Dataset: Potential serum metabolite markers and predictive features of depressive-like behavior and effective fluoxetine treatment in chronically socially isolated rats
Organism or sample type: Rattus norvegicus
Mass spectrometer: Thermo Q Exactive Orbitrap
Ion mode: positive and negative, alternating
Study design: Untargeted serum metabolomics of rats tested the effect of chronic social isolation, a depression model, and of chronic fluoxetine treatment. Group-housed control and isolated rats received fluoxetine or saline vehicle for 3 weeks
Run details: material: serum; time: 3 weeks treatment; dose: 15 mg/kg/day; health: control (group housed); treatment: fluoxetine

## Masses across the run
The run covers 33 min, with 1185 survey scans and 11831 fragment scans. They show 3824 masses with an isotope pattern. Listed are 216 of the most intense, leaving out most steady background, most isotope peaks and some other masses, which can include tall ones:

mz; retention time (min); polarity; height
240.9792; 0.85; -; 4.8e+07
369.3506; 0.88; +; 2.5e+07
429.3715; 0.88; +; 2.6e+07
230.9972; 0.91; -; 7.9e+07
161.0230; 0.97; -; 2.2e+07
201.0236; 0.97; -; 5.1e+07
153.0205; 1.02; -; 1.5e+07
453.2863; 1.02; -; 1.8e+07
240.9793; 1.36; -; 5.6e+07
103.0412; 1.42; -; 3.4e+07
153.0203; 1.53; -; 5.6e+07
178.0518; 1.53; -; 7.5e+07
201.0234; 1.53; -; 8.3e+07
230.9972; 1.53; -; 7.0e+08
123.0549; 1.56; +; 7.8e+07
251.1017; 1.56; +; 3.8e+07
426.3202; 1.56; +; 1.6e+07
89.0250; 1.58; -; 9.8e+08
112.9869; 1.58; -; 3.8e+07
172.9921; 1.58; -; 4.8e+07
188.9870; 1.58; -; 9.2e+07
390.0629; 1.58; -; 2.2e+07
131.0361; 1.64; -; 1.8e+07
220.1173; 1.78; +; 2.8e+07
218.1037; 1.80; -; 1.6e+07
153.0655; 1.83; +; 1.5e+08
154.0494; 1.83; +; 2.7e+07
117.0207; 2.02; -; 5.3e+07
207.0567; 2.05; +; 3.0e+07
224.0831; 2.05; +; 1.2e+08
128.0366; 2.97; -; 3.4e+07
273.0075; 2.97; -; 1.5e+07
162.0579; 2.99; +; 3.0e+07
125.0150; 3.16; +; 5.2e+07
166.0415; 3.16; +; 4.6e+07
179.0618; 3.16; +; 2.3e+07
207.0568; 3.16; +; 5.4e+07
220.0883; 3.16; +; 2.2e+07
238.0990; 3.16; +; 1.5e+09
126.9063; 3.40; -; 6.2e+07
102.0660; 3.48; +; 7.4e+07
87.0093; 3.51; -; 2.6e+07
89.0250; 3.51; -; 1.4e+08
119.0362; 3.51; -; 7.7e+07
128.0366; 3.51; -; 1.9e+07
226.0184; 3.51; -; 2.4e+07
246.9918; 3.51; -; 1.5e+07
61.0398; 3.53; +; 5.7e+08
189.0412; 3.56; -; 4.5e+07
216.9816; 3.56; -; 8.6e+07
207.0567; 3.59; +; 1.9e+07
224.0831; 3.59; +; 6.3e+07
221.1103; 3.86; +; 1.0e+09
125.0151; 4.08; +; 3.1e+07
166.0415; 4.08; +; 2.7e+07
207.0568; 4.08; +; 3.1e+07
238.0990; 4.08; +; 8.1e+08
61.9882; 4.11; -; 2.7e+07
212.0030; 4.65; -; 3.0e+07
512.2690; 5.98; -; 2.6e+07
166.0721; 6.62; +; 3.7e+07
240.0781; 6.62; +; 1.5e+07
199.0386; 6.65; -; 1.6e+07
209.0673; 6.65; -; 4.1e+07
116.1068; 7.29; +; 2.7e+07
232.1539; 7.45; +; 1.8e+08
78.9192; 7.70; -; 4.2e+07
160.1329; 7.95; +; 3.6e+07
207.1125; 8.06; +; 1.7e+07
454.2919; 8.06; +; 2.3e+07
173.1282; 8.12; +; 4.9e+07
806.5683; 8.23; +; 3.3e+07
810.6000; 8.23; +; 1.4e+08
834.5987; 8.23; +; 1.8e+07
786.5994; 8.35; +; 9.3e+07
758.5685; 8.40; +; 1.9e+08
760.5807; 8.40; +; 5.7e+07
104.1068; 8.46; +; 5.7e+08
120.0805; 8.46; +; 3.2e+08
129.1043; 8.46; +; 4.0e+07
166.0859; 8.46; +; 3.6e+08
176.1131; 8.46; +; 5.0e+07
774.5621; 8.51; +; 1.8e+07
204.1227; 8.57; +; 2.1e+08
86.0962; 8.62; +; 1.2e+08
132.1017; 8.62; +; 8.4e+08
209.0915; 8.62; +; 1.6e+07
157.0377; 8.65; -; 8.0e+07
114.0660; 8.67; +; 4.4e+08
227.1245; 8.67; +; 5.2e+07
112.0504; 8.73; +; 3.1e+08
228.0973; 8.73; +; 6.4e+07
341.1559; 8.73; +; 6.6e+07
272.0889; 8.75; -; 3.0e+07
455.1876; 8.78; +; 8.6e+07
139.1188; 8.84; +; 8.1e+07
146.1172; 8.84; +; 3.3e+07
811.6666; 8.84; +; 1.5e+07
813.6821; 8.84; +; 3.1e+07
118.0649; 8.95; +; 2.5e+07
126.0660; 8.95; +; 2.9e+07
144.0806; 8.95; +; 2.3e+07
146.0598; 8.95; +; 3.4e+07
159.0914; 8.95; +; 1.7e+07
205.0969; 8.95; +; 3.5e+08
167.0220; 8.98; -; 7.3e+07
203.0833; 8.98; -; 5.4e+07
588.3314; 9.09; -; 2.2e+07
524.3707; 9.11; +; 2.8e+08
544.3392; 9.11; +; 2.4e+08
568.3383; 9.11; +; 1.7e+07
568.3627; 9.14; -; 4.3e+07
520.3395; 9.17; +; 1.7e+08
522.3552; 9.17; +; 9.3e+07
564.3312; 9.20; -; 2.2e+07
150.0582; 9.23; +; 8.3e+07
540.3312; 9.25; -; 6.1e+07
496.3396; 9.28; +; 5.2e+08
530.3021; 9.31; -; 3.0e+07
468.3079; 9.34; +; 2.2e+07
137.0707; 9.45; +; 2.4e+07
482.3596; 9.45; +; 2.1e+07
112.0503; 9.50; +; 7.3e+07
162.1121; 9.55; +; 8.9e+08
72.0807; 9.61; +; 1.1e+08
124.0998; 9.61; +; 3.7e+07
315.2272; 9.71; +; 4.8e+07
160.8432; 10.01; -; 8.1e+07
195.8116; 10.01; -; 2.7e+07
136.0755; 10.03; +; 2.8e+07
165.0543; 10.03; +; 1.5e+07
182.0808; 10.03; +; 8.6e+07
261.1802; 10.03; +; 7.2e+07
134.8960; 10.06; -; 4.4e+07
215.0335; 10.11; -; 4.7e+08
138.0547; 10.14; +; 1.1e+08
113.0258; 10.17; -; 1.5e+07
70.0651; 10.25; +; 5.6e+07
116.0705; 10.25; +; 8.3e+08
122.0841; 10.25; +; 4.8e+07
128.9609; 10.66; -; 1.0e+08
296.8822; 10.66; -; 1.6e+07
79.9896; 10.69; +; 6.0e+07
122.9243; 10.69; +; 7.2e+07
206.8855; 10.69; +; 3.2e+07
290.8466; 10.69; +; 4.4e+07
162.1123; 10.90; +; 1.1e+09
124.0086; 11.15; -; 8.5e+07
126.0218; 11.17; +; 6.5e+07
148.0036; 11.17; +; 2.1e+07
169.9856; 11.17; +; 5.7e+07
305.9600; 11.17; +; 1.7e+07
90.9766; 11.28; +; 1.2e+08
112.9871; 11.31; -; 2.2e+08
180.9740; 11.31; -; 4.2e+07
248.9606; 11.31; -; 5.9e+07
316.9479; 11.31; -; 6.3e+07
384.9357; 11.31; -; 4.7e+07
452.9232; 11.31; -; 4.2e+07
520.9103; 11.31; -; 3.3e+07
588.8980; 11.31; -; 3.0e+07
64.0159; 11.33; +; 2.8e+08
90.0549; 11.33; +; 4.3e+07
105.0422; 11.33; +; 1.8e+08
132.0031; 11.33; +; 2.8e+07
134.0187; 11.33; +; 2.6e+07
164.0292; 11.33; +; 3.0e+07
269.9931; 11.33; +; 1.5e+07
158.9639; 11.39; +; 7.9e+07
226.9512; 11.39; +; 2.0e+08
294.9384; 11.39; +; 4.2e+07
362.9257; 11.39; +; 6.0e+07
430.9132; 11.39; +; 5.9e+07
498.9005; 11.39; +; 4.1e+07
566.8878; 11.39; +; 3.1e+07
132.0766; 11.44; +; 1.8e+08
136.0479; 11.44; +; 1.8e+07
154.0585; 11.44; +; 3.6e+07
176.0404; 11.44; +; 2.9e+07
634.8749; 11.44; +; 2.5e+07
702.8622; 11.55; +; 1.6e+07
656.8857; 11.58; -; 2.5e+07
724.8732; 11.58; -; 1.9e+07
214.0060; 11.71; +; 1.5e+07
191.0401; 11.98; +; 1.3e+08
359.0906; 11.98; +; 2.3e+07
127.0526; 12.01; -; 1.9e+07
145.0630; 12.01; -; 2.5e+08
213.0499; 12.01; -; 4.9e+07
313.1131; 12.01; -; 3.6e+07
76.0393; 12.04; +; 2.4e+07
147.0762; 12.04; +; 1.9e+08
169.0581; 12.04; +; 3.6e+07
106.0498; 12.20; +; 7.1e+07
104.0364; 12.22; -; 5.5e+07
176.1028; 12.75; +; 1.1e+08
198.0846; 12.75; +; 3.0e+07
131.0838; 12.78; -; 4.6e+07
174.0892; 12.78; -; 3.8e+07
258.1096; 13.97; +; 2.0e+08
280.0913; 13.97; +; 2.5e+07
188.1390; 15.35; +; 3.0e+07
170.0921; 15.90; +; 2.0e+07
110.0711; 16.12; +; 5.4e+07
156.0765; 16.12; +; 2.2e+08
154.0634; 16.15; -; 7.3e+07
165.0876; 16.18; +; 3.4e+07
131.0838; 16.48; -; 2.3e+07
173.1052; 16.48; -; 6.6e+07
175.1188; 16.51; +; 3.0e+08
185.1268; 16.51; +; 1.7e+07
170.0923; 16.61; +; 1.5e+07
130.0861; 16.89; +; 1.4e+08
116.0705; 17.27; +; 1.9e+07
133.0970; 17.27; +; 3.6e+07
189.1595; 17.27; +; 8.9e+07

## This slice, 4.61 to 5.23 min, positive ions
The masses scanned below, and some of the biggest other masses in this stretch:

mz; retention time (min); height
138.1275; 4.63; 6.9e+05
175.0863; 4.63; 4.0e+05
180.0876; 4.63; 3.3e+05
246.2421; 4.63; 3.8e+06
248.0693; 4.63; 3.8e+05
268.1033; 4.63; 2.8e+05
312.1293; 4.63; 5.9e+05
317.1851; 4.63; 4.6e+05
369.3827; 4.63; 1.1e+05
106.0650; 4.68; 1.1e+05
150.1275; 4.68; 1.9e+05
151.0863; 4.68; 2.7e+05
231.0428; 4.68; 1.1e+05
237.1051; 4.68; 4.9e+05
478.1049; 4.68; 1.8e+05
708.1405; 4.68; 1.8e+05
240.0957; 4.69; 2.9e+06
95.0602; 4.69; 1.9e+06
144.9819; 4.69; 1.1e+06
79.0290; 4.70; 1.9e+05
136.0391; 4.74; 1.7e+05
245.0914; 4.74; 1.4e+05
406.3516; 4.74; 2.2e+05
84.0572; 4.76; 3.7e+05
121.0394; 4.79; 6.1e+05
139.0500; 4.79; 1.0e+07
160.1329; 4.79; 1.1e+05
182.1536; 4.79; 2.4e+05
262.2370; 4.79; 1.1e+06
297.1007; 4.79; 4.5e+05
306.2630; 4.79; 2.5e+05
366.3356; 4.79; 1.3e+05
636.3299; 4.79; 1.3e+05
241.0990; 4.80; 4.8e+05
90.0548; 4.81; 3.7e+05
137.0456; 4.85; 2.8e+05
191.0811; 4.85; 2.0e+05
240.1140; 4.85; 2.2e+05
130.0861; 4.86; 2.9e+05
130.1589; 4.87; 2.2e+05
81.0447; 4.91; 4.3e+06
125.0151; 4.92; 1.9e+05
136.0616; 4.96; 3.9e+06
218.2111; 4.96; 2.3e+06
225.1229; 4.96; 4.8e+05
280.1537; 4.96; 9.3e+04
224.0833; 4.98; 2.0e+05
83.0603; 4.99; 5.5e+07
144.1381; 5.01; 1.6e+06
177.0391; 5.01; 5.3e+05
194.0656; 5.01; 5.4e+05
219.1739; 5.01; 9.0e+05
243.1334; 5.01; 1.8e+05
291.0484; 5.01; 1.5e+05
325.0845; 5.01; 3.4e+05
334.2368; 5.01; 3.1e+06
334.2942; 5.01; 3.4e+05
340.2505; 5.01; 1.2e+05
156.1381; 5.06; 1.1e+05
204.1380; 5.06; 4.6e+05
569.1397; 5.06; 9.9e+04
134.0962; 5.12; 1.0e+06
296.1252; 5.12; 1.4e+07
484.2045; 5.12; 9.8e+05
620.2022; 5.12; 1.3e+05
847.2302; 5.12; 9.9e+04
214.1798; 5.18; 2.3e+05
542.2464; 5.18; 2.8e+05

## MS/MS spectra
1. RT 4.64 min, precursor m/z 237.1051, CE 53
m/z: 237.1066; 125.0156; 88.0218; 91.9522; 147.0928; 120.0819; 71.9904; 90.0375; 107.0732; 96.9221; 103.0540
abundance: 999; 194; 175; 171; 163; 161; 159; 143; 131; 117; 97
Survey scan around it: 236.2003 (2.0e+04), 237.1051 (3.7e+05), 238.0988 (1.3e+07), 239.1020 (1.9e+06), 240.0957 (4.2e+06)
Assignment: Ion C12H17N2OS+, likely [M+H]+ of C12H16N2OS; structure open. Likely class: Benzene and substituted derivatives. This scan alone may not settle the call.
Peaks:
- 237.1066 C12H17N2OS+ (precursor)
- 147.0928 C9H11N2+
- 120.0819 C8H10N+
- 107.0732 C7H9N+•
- 103.0540 C8H7+
- 90.0375 C3H8NS+
- 88.0218 C3H6NS+
- 71.9904 C2H2NS+
Chance of each structure for C12H16N2OS [M+H]+:
- 4-(5,6-dihydro-4H-1,3-thiazin-2-ylamino)-3,5-dimethylphenol, Cc1cc(O)cc(C)c1NC1=NCCCS1 0.23
- Cc1cccc(CO)c1NC1=NCCCS1 (in silico) 0.05
- not listed 0.72

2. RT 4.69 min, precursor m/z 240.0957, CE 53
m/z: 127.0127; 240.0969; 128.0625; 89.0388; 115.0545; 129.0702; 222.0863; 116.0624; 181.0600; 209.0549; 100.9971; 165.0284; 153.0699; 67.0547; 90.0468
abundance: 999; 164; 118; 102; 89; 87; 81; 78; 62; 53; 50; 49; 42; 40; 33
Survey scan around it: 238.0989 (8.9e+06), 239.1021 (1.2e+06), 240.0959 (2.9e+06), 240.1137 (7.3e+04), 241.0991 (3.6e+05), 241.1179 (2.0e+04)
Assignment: The ion is C13H17ClNO+. The selected precursor is its M+2 isotope peak.

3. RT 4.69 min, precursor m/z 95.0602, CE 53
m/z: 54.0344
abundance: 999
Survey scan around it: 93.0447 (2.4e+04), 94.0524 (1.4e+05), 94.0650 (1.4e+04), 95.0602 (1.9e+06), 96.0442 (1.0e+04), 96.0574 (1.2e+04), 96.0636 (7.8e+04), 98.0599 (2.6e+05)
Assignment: The ion is C5H7N2+.
Peaks:
- 54.0344 C3H4N+

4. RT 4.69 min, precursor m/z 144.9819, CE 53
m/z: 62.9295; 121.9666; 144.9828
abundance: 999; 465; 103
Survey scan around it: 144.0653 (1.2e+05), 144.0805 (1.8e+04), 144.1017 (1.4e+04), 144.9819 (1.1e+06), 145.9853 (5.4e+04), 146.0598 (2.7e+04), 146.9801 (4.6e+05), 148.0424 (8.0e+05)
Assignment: Reads as inorganic or metal-containing ion.

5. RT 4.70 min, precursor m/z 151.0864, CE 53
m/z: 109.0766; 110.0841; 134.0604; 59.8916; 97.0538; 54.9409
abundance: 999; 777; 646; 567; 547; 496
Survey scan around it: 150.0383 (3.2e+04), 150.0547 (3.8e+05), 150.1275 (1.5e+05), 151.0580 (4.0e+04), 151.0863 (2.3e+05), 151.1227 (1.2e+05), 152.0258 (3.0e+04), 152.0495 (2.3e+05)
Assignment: Ion formula probably C8H11N2O+.
Peaks:
- 134.0604 C8H8NO+
- 109.0766 C6H9N2+
Chance of each structure for C8H10N2O [M+H]+:
- N-(1-amino-3-methylpent-2-en-4-ynylidene)acetamide, C#CC(C)=CC(N)=NC(C)=O 0.22
- 4`-Aminoacetanilide, CC(=O)Nc1ccc(N)cc1 0.08
- 2-Acetyl-3-ethylpyrazine, CCc1nccnc1C(C)=O 0.06
- not listed 0.64

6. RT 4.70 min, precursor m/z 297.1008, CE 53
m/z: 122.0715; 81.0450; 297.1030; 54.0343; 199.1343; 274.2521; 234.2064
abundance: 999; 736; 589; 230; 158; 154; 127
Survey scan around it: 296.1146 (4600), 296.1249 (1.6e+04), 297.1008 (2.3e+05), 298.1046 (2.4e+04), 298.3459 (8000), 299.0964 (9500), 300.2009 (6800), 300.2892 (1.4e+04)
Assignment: Ion C12H17N4O3S+, likely [M+H]+ of C12H16N4O3S; structure open.
Peaks:
- 297.1030 C12H17N4O3S+ (precursor)
- 122.0715 C6H8N3+
- 81.0450 C4H5N2+
- 54.0343 C3H4N+
Chance of each structure for C12H16N4O3S [M+H]+:
- Cc1ncc(Cn2c(C)c(C(O)CO)sc2=O)c(N)n1 (in silico) 0.13
- not listed 0.87

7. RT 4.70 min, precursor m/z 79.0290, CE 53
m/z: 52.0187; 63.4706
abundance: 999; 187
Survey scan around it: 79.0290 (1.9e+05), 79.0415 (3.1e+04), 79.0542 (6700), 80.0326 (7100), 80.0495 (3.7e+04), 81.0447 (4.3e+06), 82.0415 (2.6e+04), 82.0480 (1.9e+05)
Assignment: Ion C4H3N2+, likely [M+H]+ of C4H2N2; structure open. This scan alone may not settle the call.
Peaks:
- 52.0187 C3H2N+

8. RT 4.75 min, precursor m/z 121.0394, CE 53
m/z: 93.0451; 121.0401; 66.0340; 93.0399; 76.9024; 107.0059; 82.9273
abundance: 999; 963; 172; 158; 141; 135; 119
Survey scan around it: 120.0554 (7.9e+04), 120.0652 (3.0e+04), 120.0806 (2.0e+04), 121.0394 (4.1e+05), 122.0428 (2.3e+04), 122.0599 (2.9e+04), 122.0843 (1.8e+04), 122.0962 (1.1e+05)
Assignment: Ion C6H5N2O+, likely [M+H]+ of C6H4N2O; structure open.
Peaks:
- 121.0401 C6H5N2O+ (precursor)
- 93.0451 C5H5N2+
- 66.0340 C4H4N+

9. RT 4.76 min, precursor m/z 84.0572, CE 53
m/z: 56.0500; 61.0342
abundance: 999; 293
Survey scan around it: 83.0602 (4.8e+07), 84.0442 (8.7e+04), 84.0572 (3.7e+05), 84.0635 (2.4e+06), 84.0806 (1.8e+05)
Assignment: Ion C3H6N3+, likely [M+H]+ of C3H5N3; structure open. The spectrum may be mixed.

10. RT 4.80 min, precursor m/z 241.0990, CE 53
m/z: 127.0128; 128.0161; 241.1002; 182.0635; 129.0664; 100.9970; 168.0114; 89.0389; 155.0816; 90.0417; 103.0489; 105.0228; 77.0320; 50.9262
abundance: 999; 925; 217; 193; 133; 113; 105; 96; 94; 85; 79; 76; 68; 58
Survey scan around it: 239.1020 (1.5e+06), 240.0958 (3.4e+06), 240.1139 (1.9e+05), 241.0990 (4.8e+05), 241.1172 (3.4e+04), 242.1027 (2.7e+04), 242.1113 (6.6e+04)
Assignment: Unassigned.

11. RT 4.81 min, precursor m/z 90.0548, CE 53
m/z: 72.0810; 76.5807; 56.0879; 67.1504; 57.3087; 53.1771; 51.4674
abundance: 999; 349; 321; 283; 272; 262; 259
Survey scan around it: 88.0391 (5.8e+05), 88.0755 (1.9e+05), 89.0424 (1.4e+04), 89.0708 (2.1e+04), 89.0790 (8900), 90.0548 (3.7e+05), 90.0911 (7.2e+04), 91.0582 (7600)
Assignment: The ion is C3H8NO2+. This scan alone may not settle the call. Much of the strong signal is not assigned to this ion.

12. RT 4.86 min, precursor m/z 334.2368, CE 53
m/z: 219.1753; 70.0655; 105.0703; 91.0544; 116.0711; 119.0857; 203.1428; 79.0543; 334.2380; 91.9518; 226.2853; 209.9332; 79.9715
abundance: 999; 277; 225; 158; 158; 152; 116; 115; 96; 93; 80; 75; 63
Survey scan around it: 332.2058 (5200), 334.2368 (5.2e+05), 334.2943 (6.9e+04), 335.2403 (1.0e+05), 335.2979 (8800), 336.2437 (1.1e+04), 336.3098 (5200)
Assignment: Ion C20H32NO3+, likely [M+H]+ of C20H31NO3; structure open.
Peaks:
- 334.2380 C20H32NO3+ (precursor)
- 219.1753 C15H23O+
- 203.1428 C14H19O+
- 119.0857 C9H11+
- 116.0711 C5H10NO2+
- 105.0703 C8H9+
- 91.0544 C7H7+
- 79.0543 C6H7+
- 70.0655 C4H8N+
Chance of each structure for C20H31NO3 [M+H]+:
- CC(C)(C)c1cc(CN2CCCC2C(=O)O)cc(C(C)(C)C)c1O (in silico) 0.19
- not listed 0.81

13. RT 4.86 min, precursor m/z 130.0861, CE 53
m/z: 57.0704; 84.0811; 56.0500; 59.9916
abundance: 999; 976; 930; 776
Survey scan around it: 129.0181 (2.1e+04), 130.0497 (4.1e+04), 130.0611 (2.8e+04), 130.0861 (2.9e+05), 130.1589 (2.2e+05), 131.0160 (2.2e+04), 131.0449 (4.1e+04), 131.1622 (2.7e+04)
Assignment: Tentatively Pipecolic acid, O=C(O)C1CCCCN1 or a related isomer (C6H11NO2, [M+H]+). The spectrum may be mixed.
Peaks:
- 84.0811 C5H10N+
- 57.0704 C4H9+
- 56.0500 C3H6N+
Chance of each structure:
- Pipecolic acid, O=C(O)C1CCCCN1 as [M+H]+ 0.41
- 2-amino-6-hydroxyhexanoic acid, NC(CCCCO)C(=O)O as [M+H-H2O]+ 0.05
- not listed 0.54

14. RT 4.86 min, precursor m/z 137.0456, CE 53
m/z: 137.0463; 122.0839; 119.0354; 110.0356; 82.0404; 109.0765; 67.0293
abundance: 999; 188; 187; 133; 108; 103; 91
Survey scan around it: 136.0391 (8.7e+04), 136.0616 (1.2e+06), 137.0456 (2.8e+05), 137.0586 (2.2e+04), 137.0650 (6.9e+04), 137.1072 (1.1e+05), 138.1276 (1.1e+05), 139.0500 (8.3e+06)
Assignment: Ion C5H5N4O+, likely [M+H]+ of C5H4N4O; structure open.
Peaks:
- 137.0463 C5H5N4O+ (precursor)
- 119.0354 C5H3N4+
- 110.0356 C4H4N3O+
- 82.0404 C3H4N3+
- 67.0293 C3H3N2+
Chance of each structure for C5H4N4O [M+H]+:
- Hypoxanthine, Oc1ncnc2nc[nH]c12 0.47
- 9-hydroxypurine, On1cnc2cncnc21 0.12
- Allopurinol, Oc1ncnc2n[nH]cc12 0.08
- not listed 0.33

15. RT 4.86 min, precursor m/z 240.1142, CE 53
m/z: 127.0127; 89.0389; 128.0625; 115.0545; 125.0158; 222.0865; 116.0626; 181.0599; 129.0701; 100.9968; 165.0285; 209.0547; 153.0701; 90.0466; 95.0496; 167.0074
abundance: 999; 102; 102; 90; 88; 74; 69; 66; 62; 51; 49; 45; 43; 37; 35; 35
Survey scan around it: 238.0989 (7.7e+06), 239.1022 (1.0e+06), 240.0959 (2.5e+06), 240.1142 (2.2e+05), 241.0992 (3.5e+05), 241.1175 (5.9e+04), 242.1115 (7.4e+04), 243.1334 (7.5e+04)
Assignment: No annotation. The spectrum may be mixed.

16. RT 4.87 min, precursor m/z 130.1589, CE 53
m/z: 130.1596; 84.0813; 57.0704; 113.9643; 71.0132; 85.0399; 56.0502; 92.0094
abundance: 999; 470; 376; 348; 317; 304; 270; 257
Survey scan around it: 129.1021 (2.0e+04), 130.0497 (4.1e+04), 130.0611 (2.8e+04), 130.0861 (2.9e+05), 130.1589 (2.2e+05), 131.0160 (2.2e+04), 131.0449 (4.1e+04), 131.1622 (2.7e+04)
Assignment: Ion formula probably C8H20N+. The spectrum may be mixed.

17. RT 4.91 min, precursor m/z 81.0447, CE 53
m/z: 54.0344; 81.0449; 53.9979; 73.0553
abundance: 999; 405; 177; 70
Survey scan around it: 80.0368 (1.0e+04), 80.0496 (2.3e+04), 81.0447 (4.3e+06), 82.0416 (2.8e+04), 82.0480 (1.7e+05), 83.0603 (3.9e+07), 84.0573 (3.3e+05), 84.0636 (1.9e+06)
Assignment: The ion is C4H5N2+. This scan alone may not settle the call.
Peaks:
- 81.0449 C4H5N2+ (precursor)
- 54.0344 C3H4N+
Chance of each structure for C4H4N2 [M+H]+:
- Pyrimidine, c1cncnc1 0.13
- Pyrazine, c1cnccn1 0.07
- not listed 0.80

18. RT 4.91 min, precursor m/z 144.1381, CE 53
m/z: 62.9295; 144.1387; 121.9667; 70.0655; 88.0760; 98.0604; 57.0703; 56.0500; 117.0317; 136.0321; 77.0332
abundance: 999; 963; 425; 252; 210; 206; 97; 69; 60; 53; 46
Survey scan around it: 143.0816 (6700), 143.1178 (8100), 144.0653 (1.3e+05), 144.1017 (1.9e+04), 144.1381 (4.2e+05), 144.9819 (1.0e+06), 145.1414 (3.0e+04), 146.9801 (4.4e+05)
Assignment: Ion C8H18NO+, likely [M+H]+ of C8H17NO; structure open. Much of the strong signal is not assigned to this ion.

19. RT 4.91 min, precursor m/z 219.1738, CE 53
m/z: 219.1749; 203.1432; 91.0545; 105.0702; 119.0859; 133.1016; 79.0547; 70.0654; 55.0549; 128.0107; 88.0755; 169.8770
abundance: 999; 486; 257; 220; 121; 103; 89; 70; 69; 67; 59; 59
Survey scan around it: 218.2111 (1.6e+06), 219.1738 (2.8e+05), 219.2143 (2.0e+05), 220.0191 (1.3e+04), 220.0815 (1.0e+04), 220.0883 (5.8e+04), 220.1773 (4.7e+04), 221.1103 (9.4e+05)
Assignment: Level 4: C15H23O+.
Peaks:
- 219.1749 C15H23O+ (precursor)
- 203.1432 C14H19O+
- 133.1016 C10H13+
- 119.0859 C9H11+
- 105.0702 C8H9+
- 91.0545 C7H7+
- 79.0547 C6H7+
- 55.0549 C4H7+

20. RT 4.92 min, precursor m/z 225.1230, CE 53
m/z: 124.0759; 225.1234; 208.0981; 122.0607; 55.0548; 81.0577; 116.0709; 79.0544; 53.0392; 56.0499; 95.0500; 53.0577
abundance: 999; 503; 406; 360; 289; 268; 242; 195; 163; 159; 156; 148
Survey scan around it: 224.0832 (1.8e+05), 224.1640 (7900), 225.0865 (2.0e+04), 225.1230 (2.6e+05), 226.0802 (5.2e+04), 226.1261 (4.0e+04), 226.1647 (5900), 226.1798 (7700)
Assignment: Ion C11H17N2O3+, likely [M+H]+ of C11H16N2O3; structure open.
Peaks:
- 225.1234 C11H17N2O3+ (precursor)
- 208.0981 C11H14NO3+
- 124.0759 C7H10NO+
- 122.0607 C7H8NO+
- 116.0709 C5H10NO2+
- 95.0500 C6H7O+
- 79.0544 C6H7+
- 56.0499 C3H6N+
- 55.0548 C4H7+
- 53.0392 C4H5+

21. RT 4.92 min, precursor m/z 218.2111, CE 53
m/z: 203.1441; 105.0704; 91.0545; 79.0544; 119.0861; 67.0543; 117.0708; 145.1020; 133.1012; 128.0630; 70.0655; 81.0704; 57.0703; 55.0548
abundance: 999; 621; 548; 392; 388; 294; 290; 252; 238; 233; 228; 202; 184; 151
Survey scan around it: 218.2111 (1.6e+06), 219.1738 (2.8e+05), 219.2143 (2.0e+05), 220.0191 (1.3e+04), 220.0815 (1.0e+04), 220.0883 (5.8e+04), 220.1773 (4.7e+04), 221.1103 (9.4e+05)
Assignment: The ion is C12H28NO2+.

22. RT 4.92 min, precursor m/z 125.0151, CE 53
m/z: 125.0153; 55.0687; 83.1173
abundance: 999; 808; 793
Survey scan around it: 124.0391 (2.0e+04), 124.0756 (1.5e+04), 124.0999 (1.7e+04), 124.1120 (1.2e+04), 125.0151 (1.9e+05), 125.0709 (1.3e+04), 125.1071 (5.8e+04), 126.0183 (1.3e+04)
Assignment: Ion formula probably C7H6Cl+. This scan alone may not settle the call.

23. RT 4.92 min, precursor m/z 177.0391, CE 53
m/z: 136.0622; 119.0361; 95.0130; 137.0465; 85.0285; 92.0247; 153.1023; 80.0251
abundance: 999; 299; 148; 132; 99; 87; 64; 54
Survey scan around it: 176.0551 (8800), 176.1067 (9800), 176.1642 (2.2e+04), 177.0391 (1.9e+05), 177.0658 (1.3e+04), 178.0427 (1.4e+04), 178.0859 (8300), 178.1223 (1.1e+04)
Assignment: Ion C6H9O6+, likely [M+H]+ of C6H8O6; structure open. Much of the strong signal is not assigned to this ion.

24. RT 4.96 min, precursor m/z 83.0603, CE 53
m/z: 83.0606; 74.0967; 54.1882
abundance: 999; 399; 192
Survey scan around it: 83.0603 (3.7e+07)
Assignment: Ion formula probably C4H7N2+. This scan alone may not settle the call.

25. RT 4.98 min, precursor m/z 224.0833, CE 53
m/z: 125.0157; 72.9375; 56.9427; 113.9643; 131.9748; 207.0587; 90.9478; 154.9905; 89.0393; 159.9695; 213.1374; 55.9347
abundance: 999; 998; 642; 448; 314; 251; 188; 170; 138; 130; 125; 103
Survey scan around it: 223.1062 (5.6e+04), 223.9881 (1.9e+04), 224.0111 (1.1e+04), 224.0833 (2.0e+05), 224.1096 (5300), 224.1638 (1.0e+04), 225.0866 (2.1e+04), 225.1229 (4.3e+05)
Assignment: Losses from the precursor: NH3 to 207.0587.

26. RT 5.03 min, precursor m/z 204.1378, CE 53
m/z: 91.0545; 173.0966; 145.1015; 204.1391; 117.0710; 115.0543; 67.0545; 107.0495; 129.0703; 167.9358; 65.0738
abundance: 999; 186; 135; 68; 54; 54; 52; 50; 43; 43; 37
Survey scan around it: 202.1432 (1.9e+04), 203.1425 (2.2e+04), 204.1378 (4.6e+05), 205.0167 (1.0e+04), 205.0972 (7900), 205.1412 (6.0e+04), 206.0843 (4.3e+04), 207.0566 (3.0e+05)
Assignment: The ion is C13H18NO+.
Peaks:
- 204.1391 C13H18NO+ (precursor)
- 173.0966 C12H13O+
- 145.1015 C11H13+
- 129.0703 C10H9+
- 117.0710 C9H9+
- 115.0543 C9H7+
- 107.0495 C7H7O+
- 91.0545 C7H7+
- 67.0545 C5H7+

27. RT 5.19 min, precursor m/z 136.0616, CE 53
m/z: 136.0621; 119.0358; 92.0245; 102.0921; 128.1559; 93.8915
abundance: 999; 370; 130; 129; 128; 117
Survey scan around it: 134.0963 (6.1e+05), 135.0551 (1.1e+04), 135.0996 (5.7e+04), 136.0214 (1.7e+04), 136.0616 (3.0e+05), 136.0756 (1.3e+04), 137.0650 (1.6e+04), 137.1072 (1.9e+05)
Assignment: The ion is C5H6N5+. Likely class: Imidazopyrimidines.
Peaks:
- 136.0621 C5H6N5+ (precursor)
- 119.0358 C5H3N4+
- 92.0245 C4H2N3+

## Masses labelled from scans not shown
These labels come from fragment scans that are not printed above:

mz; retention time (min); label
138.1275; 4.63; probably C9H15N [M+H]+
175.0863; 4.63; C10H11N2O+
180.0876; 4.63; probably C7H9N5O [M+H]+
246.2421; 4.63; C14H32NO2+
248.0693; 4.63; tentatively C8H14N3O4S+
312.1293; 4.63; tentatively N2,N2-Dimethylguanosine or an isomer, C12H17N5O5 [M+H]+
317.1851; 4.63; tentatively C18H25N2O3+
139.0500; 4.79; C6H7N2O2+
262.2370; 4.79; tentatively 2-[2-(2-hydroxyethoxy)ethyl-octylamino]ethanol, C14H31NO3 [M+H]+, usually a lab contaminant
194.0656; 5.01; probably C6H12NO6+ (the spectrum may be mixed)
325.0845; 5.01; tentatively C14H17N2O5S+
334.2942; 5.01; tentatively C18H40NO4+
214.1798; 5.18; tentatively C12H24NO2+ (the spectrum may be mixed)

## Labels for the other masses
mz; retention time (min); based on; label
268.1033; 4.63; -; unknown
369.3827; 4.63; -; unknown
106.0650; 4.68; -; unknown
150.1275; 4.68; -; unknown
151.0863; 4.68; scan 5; tentatively C8H11N2O+
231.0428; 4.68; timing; probably [M+H]+ of the molecule that gives 248.0693 (tentatively C8H10N2O4S)
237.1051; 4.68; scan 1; probably C12H16N2OS [M+H]+
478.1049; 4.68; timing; probably [2M+NH4]+ of the molecule that gives 248.0693 (tentatively C8H10N2O4S)
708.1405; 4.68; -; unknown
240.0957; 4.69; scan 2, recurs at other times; perhaps an isotope peak of C13H17ClNO+ (perhaps background, or a peak's tail)
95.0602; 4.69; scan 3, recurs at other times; C5H7N2+ (perhaps background, or a peak's tail)
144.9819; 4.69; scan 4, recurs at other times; probably an inorganic or metal-containing ion (perhaps background, or a peak's tail)
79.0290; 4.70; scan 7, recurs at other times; probably C4H2N2 [M+H]+ (perhaps background, or a peak's tail)
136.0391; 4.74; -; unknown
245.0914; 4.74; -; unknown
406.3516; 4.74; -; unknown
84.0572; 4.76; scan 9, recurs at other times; probably C3H5N3 [M+H]+ (the spectrum may be mixed) (perhaps background, or a peak's tail)
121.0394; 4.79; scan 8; probably C6H4N2O [M+H]+
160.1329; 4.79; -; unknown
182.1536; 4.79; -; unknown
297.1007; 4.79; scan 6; probably C12H16N4O3S [M+H]+
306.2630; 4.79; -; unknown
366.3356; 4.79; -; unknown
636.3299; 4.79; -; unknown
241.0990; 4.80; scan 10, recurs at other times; unknown (perhaps background, or a peak's tail)
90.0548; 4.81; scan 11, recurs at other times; probably C3H8NO2+ (the spectrum may be mixed) (perhaps background, or a peak's tail)
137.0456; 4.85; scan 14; probably C5H4N4O [M+H]+
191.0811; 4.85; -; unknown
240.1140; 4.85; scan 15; unknown
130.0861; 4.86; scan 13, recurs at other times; tentatively Pipecolic acid or an isomer, C6H11NO2 [M+H]+ (the spectrum may be mixed) (perhaps background, or a peak's tail)
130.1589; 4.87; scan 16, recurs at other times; tentatively C8H20N+ (the spectrum may be mixed) (perhaps background, or a peak's tail)
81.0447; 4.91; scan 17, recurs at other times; probably C4H5N2+ (perhaps background, or a peak's tail)
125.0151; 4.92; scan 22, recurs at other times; tentatively C7H6Cl+ (perhaps background, or a peak's tail)
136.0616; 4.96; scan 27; C5H6N5+
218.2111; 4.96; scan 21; probably C12H28NO2+
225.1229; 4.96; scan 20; probably C11H16N2O3 [M+H]+
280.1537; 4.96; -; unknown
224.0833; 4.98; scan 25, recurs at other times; unknown (perhaps background, or a peak's tail)
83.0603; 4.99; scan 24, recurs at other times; tentatively C4H7N2+ (perhaps background, or a peak's tail)
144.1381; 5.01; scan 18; probably C8H17NO [M+H]+ (the spectrum may be mixed)
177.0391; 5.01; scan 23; probably C6H8O6 [M+H]+ (the spectrum may be mixed)
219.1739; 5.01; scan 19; C15H23O+
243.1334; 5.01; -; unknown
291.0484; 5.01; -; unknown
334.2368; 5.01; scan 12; probably C20H31NO3 [M+H]+
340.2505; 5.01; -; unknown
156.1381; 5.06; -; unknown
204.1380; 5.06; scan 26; C13H18NO+
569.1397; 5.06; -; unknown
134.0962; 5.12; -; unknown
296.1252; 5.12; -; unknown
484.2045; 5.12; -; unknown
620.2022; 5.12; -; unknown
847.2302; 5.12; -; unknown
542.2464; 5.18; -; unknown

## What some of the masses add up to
- At 4.63 min, 3 masses probably come from one molecule, C8H10N2O4S: 248.0693 [M+NH4]+, 231.0428 [M+H]+ and 478.1049 [2M+NH4]+.